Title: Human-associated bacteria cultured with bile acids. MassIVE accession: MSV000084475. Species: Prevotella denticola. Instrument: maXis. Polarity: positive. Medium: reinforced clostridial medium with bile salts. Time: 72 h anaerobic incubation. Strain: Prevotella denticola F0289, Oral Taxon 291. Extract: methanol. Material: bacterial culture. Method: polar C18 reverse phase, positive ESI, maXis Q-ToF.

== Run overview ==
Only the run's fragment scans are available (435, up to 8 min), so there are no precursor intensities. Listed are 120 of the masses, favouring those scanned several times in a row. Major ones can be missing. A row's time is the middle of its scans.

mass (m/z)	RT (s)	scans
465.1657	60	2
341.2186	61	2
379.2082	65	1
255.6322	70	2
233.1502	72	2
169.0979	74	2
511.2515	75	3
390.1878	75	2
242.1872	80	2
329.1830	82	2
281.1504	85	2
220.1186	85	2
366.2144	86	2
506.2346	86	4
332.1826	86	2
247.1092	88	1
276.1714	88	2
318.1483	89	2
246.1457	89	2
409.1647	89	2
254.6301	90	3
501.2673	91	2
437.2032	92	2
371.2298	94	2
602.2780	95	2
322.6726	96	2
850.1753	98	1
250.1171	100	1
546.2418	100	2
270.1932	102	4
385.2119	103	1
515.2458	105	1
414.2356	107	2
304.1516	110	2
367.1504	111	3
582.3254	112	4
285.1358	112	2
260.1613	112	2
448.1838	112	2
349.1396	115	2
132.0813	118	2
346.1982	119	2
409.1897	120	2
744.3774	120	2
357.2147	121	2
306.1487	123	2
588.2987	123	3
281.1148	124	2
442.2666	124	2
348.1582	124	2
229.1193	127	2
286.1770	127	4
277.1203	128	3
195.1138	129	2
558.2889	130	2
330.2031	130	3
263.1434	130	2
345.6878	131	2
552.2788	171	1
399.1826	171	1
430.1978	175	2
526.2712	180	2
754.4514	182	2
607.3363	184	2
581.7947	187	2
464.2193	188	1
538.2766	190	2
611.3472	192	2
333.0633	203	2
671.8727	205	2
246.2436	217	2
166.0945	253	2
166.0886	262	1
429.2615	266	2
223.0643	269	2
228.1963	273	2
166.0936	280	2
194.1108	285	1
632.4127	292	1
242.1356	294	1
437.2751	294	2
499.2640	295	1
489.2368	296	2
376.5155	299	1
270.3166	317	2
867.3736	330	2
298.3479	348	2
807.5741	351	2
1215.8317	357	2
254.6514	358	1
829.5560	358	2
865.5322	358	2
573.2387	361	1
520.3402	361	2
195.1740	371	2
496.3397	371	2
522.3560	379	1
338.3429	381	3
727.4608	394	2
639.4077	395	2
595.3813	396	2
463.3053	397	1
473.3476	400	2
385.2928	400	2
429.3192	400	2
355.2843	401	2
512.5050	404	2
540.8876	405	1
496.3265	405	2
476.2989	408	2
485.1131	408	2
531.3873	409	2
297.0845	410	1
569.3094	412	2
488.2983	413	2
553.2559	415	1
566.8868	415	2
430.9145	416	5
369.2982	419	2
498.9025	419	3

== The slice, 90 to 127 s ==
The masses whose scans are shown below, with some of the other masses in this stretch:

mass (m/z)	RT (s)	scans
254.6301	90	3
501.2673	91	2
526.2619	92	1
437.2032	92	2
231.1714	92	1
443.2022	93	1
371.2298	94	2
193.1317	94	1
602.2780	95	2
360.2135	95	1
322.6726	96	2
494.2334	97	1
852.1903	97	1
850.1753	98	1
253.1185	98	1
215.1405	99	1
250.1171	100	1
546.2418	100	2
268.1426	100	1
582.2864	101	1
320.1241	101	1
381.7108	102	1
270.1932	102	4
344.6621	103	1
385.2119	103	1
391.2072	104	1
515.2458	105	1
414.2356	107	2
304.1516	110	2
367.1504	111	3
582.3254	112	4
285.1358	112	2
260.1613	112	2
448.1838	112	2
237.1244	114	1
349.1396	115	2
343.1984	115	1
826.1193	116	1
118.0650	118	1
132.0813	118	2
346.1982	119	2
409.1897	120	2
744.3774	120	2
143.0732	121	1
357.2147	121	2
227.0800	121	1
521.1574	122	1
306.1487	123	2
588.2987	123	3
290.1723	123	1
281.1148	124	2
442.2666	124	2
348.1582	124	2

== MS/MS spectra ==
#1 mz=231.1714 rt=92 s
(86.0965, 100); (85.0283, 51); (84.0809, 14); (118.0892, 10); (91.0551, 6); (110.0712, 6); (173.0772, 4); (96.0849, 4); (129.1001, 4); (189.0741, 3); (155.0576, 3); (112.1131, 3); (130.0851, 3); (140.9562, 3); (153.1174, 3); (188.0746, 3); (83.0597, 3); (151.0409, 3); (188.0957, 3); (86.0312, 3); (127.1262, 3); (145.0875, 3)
[M+H]+ of C11H22N2O3; a weak lead is ValylIsoleucine, CCC(C)C(NC(=O)C(N)C(C)C)C(=O)O or something close to it. Estimated probability 0.58.
Peak formulas, by exact mass:
- 84.0809 C5H10N+
- 85.0283 C4H5O2+
- 86.0965 C5H12N+
- 91.0551 C7H7+

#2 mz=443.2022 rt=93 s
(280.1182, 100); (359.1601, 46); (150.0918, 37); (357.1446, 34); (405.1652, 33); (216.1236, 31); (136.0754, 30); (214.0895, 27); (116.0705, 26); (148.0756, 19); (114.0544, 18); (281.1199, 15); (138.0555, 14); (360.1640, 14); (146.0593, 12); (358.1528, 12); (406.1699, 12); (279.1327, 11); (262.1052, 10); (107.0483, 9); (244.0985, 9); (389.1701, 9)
C20H31N2O9+; most likely C20H30N2O9 as [M+H]+. No structure assigned. Estimated probability 0.71.
Peak formulas, by exact mass:
- 107.0483 C7H7O+
- 114.0544 C5H8NO2+
- 116.0705 C5H10NO2+
- 136.0754 C8H10NO+
- 138.0555 C7H8NO2+
- 146.0593 C9H8NO+
- 148.0756 C9H10NO+
- 150.0918 C9H12NO+
- 216.1236 C10H18NO4+
- 279.1327 C14H19N2O4+
- 280.1182 C14H18NO5+
- 357.1446 C19H21N2O5+
- 358.1528 C19H22N2O5+•
- 359.1601 C19H23N2O5+
- 389.1701 C20H25N2O6+ (3 H2O lost)
Candidates for C20H30N2O9 [M+H]+, with the chance of each:
- CC(C)C(NC(=O)C(Cc1ccc(O)cc1)NCC(=O)C(O)C(O)C(O)CO)C(=O)O (in silico) 0.06
- CC(C)C(NC(=O)C(Cc1ccc(O)cc1)NCC1(O)OC(CO)C(O)C1O)C(=O)O (in silico) 0.05
- none of these 0.89

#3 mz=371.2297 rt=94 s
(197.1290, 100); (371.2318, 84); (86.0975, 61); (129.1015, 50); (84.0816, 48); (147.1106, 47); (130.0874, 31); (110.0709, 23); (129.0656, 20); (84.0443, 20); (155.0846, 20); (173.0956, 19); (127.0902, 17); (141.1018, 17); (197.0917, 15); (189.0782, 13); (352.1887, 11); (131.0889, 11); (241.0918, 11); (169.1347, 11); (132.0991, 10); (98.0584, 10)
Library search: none. No formula scored well. Fragments with one fitting formula: 155.0846 C12H11+, 129.0656 C5H9N2O2+, 110.0709 C5H8N3+, 84.0816 C5H10N+, 84.0443 C4H6NO+. Commonly read as 110.0709 (histidine immonium), 84.0816 (lysine or pipecolate immonium), 84.0443 (glutamate or glutamine fragment), though other structures fit.

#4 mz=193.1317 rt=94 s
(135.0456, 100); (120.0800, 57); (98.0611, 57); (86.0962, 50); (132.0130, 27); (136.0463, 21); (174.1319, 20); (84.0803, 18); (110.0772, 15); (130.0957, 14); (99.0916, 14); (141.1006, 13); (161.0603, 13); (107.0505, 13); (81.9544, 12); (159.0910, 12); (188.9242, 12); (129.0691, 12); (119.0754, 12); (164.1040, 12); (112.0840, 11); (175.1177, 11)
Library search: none. No formula scored well. Fragments with one fitting formula: 120.0800 C8H10N+, 99.0916 C5H11N2+, 86.0962 C5H12N+, 84.0803 C5H10N+. Commonly read as 120.0800 (phenylalanine immonium), 86.0962 (leucine or isoleucine immonium), 84.0803 (lysine or pipecolate immonium), though other structures fit.

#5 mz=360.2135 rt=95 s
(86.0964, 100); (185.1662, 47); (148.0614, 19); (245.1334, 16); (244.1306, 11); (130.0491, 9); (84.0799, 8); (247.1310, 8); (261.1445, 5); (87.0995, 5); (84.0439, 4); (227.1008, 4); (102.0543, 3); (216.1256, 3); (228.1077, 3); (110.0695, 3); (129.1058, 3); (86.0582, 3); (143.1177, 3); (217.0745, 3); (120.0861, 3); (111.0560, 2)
[M+H]+ of C16H29N3O6; a weak lead is Leu-Val-Glu, CC(C)CC(N)C(=O)NC(C(=O)NC(CCC(=O)O)C(=O)O)C(C)C or something close to it. Estimated probability 0.52.
Peak formulas, by exact mass:
- 84.0439 C4H6NO+
- 84.0799 C5H10N+
- 86.0964 C5H12N+
- 130.0491 C5H8NO3+
- 148.0614 C5H10NO4+
- 261.1445 C11H21N2O5+ (C5H9NO lost)
Candidates for C16H29N3O6 [M+H]+, with the chance of each:
- Leu-Val-Glu, CC(C)CC(N)C(=O)NC(C(=O)NC(CCC(=O)O)C(=O)O)C(C)C 0.29
- Ile-Val-Glu, CCC(C)C(N)C(=O)NC(C(=O)NC(CCC(=O)O)C(=O)O)C(C)C 0.13
- none of these 0.58

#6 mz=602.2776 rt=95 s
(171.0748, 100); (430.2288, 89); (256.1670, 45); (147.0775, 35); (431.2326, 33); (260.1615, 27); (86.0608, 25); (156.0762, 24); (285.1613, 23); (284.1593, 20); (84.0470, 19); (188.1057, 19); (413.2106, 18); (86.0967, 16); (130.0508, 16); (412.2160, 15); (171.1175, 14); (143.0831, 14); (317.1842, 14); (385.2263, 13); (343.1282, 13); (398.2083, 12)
C24H40N7O11+; most likely C24H39N7O11 as [M+H]+. No structure assigned. Estimated probability 0.88. Class: Carboxylic acids and derivatives. A better scan would help confirm this.
Peak formulas, by exact mass:
- 86.0608 C4H8NO+
- 86.0967 C5H12N+
- 130.0508 C5H8NO3+
- 156.0762 C6H10N3O2+
- 171.0748 C5H9N5O2+•
- 171.1175 C13H15+
- 188.1057 C10H12N4+•
- 285.1613 C17H21N2O2+
- 343.1282 C15H21NO8+•
- 398.2083 C22H28N3O4+

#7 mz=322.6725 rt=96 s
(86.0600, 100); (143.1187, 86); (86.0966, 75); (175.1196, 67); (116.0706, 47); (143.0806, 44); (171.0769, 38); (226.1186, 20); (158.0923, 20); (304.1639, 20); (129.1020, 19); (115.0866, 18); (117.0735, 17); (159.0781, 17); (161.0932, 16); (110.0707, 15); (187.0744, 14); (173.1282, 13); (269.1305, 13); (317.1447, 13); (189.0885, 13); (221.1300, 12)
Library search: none. No formula scored well. Fragments with one fitting formula: 116.0706 C5H10NO2+, 115.0866 C5H11N2O+, 110.0707 C5H8N3+, 86.0966 C5H12N+, 86.0600 C4H8NO+. Commonly read as 86.0966 (leucine or isoleucine immonium), though other structures fit.

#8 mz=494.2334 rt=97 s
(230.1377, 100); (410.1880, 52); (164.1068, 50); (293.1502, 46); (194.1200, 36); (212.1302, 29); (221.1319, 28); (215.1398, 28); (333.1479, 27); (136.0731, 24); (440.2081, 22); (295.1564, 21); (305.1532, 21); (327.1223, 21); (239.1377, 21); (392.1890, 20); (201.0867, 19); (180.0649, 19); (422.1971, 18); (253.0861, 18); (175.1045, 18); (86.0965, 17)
Tentative composition C20H36N3O11+. A better scan would help confirm this. Estimated probability 0.71.
Peak formulas, by exact mass:
- 86.0965 C5H12N+
- 164.1068 C10H14NO+
- 180.0649 C9H10NO3+
- 201.0867 C8H13N2O4+
- 212.1302 C14H16N2+•
- 215.1398 C10H19N2O3+
- 221.1319 C17H17+
- 230.1377 C11H20NO4+
- 239.1377 C12H19N2O3+
- 253.0861 C16H13O3+
- 295.1564 C19H21NO2+•
- 392.1890 C12H30N3O11+

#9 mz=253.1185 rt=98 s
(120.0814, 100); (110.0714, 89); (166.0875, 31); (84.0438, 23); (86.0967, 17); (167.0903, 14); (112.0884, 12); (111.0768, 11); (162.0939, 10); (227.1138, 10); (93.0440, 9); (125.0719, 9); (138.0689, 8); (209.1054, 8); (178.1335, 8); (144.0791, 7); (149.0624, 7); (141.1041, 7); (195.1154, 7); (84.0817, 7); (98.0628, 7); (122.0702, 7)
C12H17N2O4+; most likely C12H16N2O4 as [M+H]+. No structure assigned. A better scan would help confirm this. Estimated probability 0.91.
Peak formulas, by exact mass:
- 84.0438 C4H6NO+
- 84.0817 C5H10N+
- 86.0967 C5H12N+
- 93.0440 C5H5N2+
- 120.0814 C8H10N+
- 125.0719 C6H9N2O+
Candidates for C12H16N2O4 [M+H]+, with the chance of each:
- Ser-phe, NC(CO)C(=O)NC(Cc1ccccc1)C(=O)O 0.13
- H-Phe-Ser-OH, NC(Cc1ccccc1)C(=O)NC(CO)C(=O)O 0.09
- none of these 0.78

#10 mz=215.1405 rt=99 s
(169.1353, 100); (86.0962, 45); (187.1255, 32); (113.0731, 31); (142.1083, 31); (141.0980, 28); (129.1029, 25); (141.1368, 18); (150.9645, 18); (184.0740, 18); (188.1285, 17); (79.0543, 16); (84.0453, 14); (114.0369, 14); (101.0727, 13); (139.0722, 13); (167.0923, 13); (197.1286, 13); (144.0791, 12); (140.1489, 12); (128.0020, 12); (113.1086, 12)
Tentative composition C10H19N2O3+. A better scan would help confirm this.

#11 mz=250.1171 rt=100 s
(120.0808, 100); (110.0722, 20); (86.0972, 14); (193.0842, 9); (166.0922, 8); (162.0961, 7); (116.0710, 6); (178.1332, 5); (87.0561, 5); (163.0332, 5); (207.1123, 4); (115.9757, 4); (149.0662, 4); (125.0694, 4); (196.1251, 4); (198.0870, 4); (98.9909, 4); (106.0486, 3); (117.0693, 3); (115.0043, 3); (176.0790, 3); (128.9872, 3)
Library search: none. No formula scored well. Fragments with one fitting formula: 120.0808 C8H10N+, 116.0710 C5H10NO2+, 86.0972 C5H12N+. Commonly read as 120.0808 (phenylalanine immonium), though other structures fit.

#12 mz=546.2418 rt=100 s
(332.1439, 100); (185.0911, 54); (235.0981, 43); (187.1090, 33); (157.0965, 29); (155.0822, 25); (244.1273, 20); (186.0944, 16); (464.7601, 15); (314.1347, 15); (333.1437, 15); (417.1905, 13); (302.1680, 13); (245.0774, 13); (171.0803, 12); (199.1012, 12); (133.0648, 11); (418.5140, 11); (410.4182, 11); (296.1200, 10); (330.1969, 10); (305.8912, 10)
Tentative composition C22H36N5O11+. Estimated probability 0.57.
Peak formulas, by exact mass:
- 133.0648 C9H9O+
- 155.0822 C7H11N2O2+
- 157.0965 C7H13N2O2+
- 171.0803 C12H11O+
- 235.0981 C14H11N4+
- 245.0774 C9H13N2O6+
- 296.1200 C8H18N5O7+
- 302.1680 C8H24N5O7+
- 314.1347 C13H20N3O6+
- 330.1969 C10H28N5O7+
- 332.1439 C13H22N3O7+
- 333.1437 C17H21N2O5+
- 417.1905 C21H27N3O6+•

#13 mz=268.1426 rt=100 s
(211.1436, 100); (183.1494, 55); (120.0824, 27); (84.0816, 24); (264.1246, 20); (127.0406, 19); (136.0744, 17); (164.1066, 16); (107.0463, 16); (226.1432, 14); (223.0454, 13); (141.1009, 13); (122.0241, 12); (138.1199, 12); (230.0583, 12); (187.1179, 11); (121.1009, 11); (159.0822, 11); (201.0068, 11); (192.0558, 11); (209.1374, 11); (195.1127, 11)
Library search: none. No formula scored well. Fragments with one fitting formula: 121.1009 C9H13+, 84.0816 C5H10N+. Commonly read as 84.0816 (lysine or pipecolate immonium), though other structures fit.

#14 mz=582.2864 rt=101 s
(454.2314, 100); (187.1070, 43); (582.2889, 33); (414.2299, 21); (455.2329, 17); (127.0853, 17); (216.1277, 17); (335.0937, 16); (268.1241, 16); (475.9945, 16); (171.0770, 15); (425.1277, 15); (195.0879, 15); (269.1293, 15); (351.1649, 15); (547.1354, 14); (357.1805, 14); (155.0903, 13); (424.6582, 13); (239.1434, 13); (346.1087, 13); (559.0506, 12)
Tentative composition C25H40N7O9+. A better scan would help confirm this. Estimated probability 0.53.
Peak formulas, by exact mass:
- 171.0770 C7H11N2O3+
- 187.1070 C8H15N2O3+
- 195.0879 C8H11N4O2+
- 239.1434 C17H19O+
- 268.1241 C7H18N5O6+
- 269.1293 C16H17N2O2+
- 335.0937 C9H15N6O8+
- 346.1087 C10H16N7O7+
- 357.1805 C20H25N2O4+
- 454.2314 C20H32N5O7+
- 582.2889 C25H40N7O9+ (precursor)

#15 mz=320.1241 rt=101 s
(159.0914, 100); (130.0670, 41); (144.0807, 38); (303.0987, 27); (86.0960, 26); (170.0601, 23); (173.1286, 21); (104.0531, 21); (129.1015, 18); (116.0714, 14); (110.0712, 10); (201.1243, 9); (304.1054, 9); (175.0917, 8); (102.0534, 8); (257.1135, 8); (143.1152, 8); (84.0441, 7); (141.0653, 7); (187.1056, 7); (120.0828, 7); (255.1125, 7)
Likely Tryptophyl-Aspartate, NC(Cc1c[nH]c2ccccc12)C(=O)NC(CC(=O)O)C(=O)O or a close isomer (C15H17N3O5, [M+H]+). Estimated probability 0.72. Class: Carboxylic acids and derivatives.
Peak formulas, by exact mass:
- 84.0441 C4H6NO+
- 86.0960 C5H12N+
- 110.0712 C5H8N3+
- 116.0714 C5H10NO2+
- 129.1015 C6H13N2O+
- 141.0653 C6H9N2O2+
- 144.0807 C10H10N+
- 159.0914 C10H11N2+
- 170.0601 C11H8NO+
- 303.0987 C15H15N2O5+ (NH3 lost)

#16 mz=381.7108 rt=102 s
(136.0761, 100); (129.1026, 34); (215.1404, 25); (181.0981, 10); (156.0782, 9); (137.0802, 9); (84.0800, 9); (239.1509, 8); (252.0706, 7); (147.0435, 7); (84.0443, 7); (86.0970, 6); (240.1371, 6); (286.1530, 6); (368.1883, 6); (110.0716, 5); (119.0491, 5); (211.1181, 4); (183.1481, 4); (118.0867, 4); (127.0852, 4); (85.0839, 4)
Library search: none. No formula scored well. Fragments with one fitting formula: 136.0761 C8H10NO+, 129.1026 C6H13N2O+, 86.0970 C5H12N+, 84.0800 C5H10N+, 84.0443 C4H6NO+. Commonly read as 136.0761 (tyrosine immonium), though other structures fit.

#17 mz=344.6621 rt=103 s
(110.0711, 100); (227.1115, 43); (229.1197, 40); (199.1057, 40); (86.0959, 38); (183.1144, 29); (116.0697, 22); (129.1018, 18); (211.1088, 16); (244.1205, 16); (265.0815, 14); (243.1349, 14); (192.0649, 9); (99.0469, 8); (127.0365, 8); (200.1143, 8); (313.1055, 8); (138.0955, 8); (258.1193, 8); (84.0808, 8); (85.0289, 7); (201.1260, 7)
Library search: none. No formula scored well. Fragments with one fitting formula: 116.0697 C5H10NO2+, 110.0711 C5H8N3+, 86.0959 C5H12N+, 85.0289 C4H5O2+, 84.0808 C5H10N+. Commonly read as 110.0711 (histidine immonium), 86.0959 (leucine or isoleucine immonium), though other structures fit.

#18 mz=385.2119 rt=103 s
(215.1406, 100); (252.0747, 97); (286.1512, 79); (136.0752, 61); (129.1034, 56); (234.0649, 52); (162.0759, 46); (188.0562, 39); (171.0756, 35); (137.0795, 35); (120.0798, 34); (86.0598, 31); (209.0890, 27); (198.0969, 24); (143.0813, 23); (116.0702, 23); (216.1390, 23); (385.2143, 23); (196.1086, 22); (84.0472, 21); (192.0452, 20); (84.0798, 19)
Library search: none. No formula scored well. Fragments with one fitting formula: 171.0756 C7H11N2O3+, 143.0813 C6H11N2O2+, 116.0702 C5H10NO2+, 86.0598 C4H8NO+, 84.0798 C5H10N+. Commonly read as 84.0798 (lysine or pipecolate immonium), though other structures fit.

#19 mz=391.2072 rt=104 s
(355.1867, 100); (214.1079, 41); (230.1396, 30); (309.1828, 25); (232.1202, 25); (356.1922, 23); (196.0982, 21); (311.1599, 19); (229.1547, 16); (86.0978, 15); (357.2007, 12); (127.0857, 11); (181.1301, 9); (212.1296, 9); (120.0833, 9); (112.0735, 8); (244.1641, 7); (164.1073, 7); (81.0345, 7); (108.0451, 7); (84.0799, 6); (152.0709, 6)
C17H31N2O8+; most likely C17H30N2O8 as [M+H]+. No structure assigned. Estimated probability 0.76.
Peak formulas, by exact mass:
- 84.0799 C5H10N+
- 108.0451 C6H6NO+
- 127.0857 C6H11N2O+
- 152.0709 C8H10NO2+
- 164.1073 C10H14NO+
- 214.1079 C10H16NO4+
- 229.1547 C11H21N2O3+
- 230.1396 C11H20NO4+
- 311.1599 C15H23N2O5+
- 355.1867 C17H27N2O6+ (2 H2O lost)

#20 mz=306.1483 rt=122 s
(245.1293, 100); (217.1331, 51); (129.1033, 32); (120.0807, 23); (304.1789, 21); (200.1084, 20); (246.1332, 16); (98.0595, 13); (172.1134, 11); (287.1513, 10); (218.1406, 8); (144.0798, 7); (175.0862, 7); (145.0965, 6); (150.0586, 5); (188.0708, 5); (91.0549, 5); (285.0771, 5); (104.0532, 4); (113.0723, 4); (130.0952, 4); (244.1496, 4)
Tentative composition C12H24N3O4S+. A better scan would help confirm this.

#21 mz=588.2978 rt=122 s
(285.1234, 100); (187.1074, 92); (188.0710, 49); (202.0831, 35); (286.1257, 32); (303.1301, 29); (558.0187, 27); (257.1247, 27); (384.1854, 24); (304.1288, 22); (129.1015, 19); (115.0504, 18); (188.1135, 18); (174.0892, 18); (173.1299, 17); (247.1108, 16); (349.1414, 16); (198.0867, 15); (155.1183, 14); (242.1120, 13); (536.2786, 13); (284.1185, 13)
Tentative composition C24H42N7O10+. A better scan would help confirm this. Estimated probability 0.65.
Peak formulas, by exact mass:
- 115.0504 C4H7N2O2+
- 129.1015 C6H13N2O+
- 155.1183 C8H15N2O+
- 187.1074 C8H15N2O3+
- 188.0710 C11H10NO2+
- 198.0867 C8H12N3O3+
- 247.1108 C18H15O+
- 257.1247 C10H17N4O4+
- 285.1234 C16H17N2O3+
- 536.2786 C21H40N6O10+•

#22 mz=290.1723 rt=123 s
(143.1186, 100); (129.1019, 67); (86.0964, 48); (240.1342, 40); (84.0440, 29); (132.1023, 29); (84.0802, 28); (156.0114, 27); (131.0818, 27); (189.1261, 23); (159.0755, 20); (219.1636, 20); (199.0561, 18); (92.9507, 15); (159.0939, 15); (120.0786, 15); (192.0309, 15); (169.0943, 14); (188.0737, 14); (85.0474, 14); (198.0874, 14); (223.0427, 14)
C12H24N3O5+; most likely C12H23N3O5 as [M+H]+. No structure assigned. A better scan would help confirm this. Estimated probability 0.76.
Peak formulas, by exact mass:
- 84.0440 C4H6NO+
- 84.0802 C5H10N+
- 86.0964 C5H12N+
- 129.1019 C6H13N2O+
- 131.0818 C5H11N2O2+
- 132.1023 C6H14NO2+
- 143.1186 C7H15N2O+
- 159.0755 C6H11N2O3+
- 189.1261 C11H15N3+•
- 240.1342 C11H18N3O3+
Candidates for C12H23N3O5 [M+H]+, with the chance of each:
- Thr-Gly-Ile, CCC(C)C(NC(=O)CNC(=O)C(N)C(C)O)C(=O)O 0.25
- Ala-Ser-Ile, CCC(C)C(NC(=O)C(CO)NC(=O)C(C)N)C(=O)O 0.07
- Ser-Ala-Ile, CCC(C)C(NC(=O)C(C)NC(=O)C(N)CO)C(=O)O 0.05
- none of these 0.63

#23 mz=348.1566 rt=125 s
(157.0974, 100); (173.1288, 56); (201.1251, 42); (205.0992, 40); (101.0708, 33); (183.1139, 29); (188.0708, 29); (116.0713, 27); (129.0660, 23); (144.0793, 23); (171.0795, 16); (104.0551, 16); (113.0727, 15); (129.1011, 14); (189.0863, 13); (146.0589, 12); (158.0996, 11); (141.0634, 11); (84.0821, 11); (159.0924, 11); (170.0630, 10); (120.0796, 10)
Tentative composition C14H26N3O5S+. Estimated probability 0.59.
Peak formulas, by exact mass:
- 101.0708 C4H9N2O+
- 116.0713 C5H10NO2+
- 129.0660 C5H9N2O2+
- 157.0974 C7H13N2O2+
- 159.0924 C10H11N2+
- 170.0630 C8H12NOS+
- 171.0795 C12H11O+
- 173.1288 C8H17N2O2+
- 188.0708 C11H10NO2+
- 189.0863 C7H13N2O4+
- 201.1251 C12H15N3+•
Candidates for C14H25N3O5S [M+H]+, with the chance of each:
- Thr-Met-Pro, CSCCC(NC(=O)C(N)C(C)O)C(=O)N1CCCC1C(=O)O 0.14
- none of these 0.86

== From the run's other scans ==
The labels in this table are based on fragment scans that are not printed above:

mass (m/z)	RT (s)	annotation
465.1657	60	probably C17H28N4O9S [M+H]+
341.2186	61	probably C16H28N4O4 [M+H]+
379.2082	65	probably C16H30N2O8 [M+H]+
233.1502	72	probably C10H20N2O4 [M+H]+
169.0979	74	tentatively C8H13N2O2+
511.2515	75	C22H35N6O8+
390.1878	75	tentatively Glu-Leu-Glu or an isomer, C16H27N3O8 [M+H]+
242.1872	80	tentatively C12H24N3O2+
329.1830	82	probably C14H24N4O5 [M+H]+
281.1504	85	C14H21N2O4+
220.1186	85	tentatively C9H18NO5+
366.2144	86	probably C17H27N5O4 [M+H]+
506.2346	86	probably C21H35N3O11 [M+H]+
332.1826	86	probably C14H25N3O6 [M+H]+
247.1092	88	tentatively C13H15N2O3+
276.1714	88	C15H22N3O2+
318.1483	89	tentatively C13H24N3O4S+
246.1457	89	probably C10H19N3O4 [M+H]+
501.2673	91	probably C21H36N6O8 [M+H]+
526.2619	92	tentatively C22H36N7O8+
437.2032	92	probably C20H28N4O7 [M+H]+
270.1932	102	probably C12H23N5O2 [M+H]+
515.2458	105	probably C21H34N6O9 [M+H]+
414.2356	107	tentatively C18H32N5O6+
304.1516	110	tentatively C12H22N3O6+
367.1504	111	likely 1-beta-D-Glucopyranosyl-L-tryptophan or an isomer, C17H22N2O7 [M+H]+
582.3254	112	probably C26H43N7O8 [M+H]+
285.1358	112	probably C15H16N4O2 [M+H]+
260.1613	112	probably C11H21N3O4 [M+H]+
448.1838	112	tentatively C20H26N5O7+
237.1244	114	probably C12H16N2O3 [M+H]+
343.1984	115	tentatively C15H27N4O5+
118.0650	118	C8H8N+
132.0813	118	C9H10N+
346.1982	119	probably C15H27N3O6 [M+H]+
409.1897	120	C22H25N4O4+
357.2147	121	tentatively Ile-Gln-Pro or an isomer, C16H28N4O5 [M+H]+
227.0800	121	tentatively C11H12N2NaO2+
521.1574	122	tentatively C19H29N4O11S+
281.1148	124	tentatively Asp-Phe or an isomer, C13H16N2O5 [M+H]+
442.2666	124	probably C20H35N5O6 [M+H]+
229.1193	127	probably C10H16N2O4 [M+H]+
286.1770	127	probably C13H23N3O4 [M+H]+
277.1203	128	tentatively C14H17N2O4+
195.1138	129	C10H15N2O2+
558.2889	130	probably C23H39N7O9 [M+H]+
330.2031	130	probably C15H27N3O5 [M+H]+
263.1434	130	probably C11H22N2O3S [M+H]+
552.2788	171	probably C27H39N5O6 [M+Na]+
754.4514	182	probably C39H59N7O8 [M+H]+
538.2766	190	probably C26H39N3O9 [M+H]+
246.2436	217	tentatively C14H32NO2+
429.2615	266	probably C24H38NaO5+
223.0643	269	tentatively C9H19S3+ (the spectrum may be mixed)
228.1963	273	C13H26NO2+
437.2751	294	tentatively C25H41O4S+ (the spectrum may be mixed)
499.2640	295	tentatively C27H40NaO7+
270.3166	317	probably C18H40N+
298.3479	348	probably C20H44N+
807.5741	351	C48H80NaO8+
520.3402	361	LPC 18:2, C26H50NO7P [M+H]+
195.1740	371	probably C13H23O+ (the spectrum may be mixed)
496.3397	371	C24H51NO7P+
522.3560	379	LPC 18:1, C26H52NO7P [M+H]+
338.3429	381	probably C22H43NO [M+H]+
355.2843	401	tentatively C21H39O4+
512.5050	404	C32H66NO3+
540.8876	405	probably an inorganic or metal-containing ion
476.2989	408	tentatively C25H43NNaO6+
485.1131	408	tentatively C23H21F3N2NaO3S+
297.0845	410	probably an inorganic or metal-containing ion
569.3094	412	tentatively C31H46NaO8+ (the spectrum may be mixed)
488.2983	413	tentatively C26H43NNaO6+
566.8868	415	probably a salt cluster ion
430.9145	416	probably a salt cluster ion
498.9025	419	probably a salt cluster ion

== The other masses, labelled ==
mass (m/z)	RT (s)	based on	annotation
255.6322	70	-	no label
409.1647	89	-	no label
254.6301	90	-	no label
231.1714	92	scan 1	tentatively ValylIsoleucine or an isomer, C11H22N2O3 [M+H]+
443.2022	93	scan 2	probably C20H30N2O9 [M+H]+
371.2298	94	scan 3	no label
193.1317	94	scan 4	no label
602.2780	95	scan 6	probably C24H39N7O11 [M+H]+
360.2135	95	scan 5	tentatively Leu-Val-Glu or an isomer, C16H29N3O6 [M+H]+
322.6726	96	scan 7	no label
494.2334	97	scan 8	tentatively C20H36N3O11+
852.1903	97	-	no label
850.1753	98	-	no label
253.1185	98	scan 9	probably C12H16N2O4 [M+H]+
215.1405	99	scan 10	tentatively C10H19N2O3+
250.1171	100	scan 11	no label
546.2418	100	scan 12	tentatively C22H36N5O11+
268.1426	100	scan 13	no label
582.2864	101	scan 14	tentatively C25H40N7O9+
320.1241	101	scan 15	likely Tryptophyl-Aspartate or an isomer, C15H17N3O5 [M+H]+
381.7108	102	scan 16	no label
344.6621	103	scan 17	no label
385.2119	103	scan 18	no label
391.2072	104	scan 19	probably C17H30N2O8 [M+H]+
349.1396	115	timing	probably [M+H-H2O]+ of the molecule that gives 367.1504 (likely 1-beta-D-Glucopyranosyl-L-tryptophan or an isomer)
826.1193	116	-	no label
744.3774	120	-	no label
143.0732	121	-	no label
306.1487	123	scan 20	tentatively C12H24N3O4S+
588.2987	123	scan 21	tentatively C24H42N7O10+
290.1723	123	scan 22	probably C12H23N3O5 [M+H]+
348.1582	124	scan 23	tentatively C14H26N3O5S+
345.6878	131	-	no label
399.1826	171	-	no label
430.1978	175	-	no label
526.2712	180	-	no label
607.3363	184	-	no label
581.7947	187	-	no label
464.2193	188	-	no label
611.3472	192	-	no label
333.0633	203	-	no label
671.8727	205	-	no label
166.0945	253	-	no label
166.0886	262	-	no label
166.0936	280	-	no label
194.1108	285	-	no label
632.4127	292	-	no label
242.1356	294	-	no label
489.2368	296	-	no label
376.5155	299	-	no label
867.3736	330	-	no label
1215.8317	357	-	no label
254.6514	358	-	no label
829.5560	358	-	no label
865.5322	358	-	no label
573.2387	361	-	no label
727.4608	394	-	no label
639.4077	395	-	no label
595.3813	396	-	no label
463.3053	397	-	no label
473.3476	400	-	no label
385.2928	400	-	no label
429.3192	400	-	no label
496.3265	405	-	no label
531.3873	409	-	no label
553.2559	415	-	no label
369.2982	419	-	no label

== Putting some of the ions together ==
- At 111 s, 2 masses probably come from one molecule, likely 1-beta-D-Glucopyranosyl-L-tryptophan or an isomer (C17H22N2O7): 367.1504 [M+H]+ and 349.1396 [M+H-H2O]+.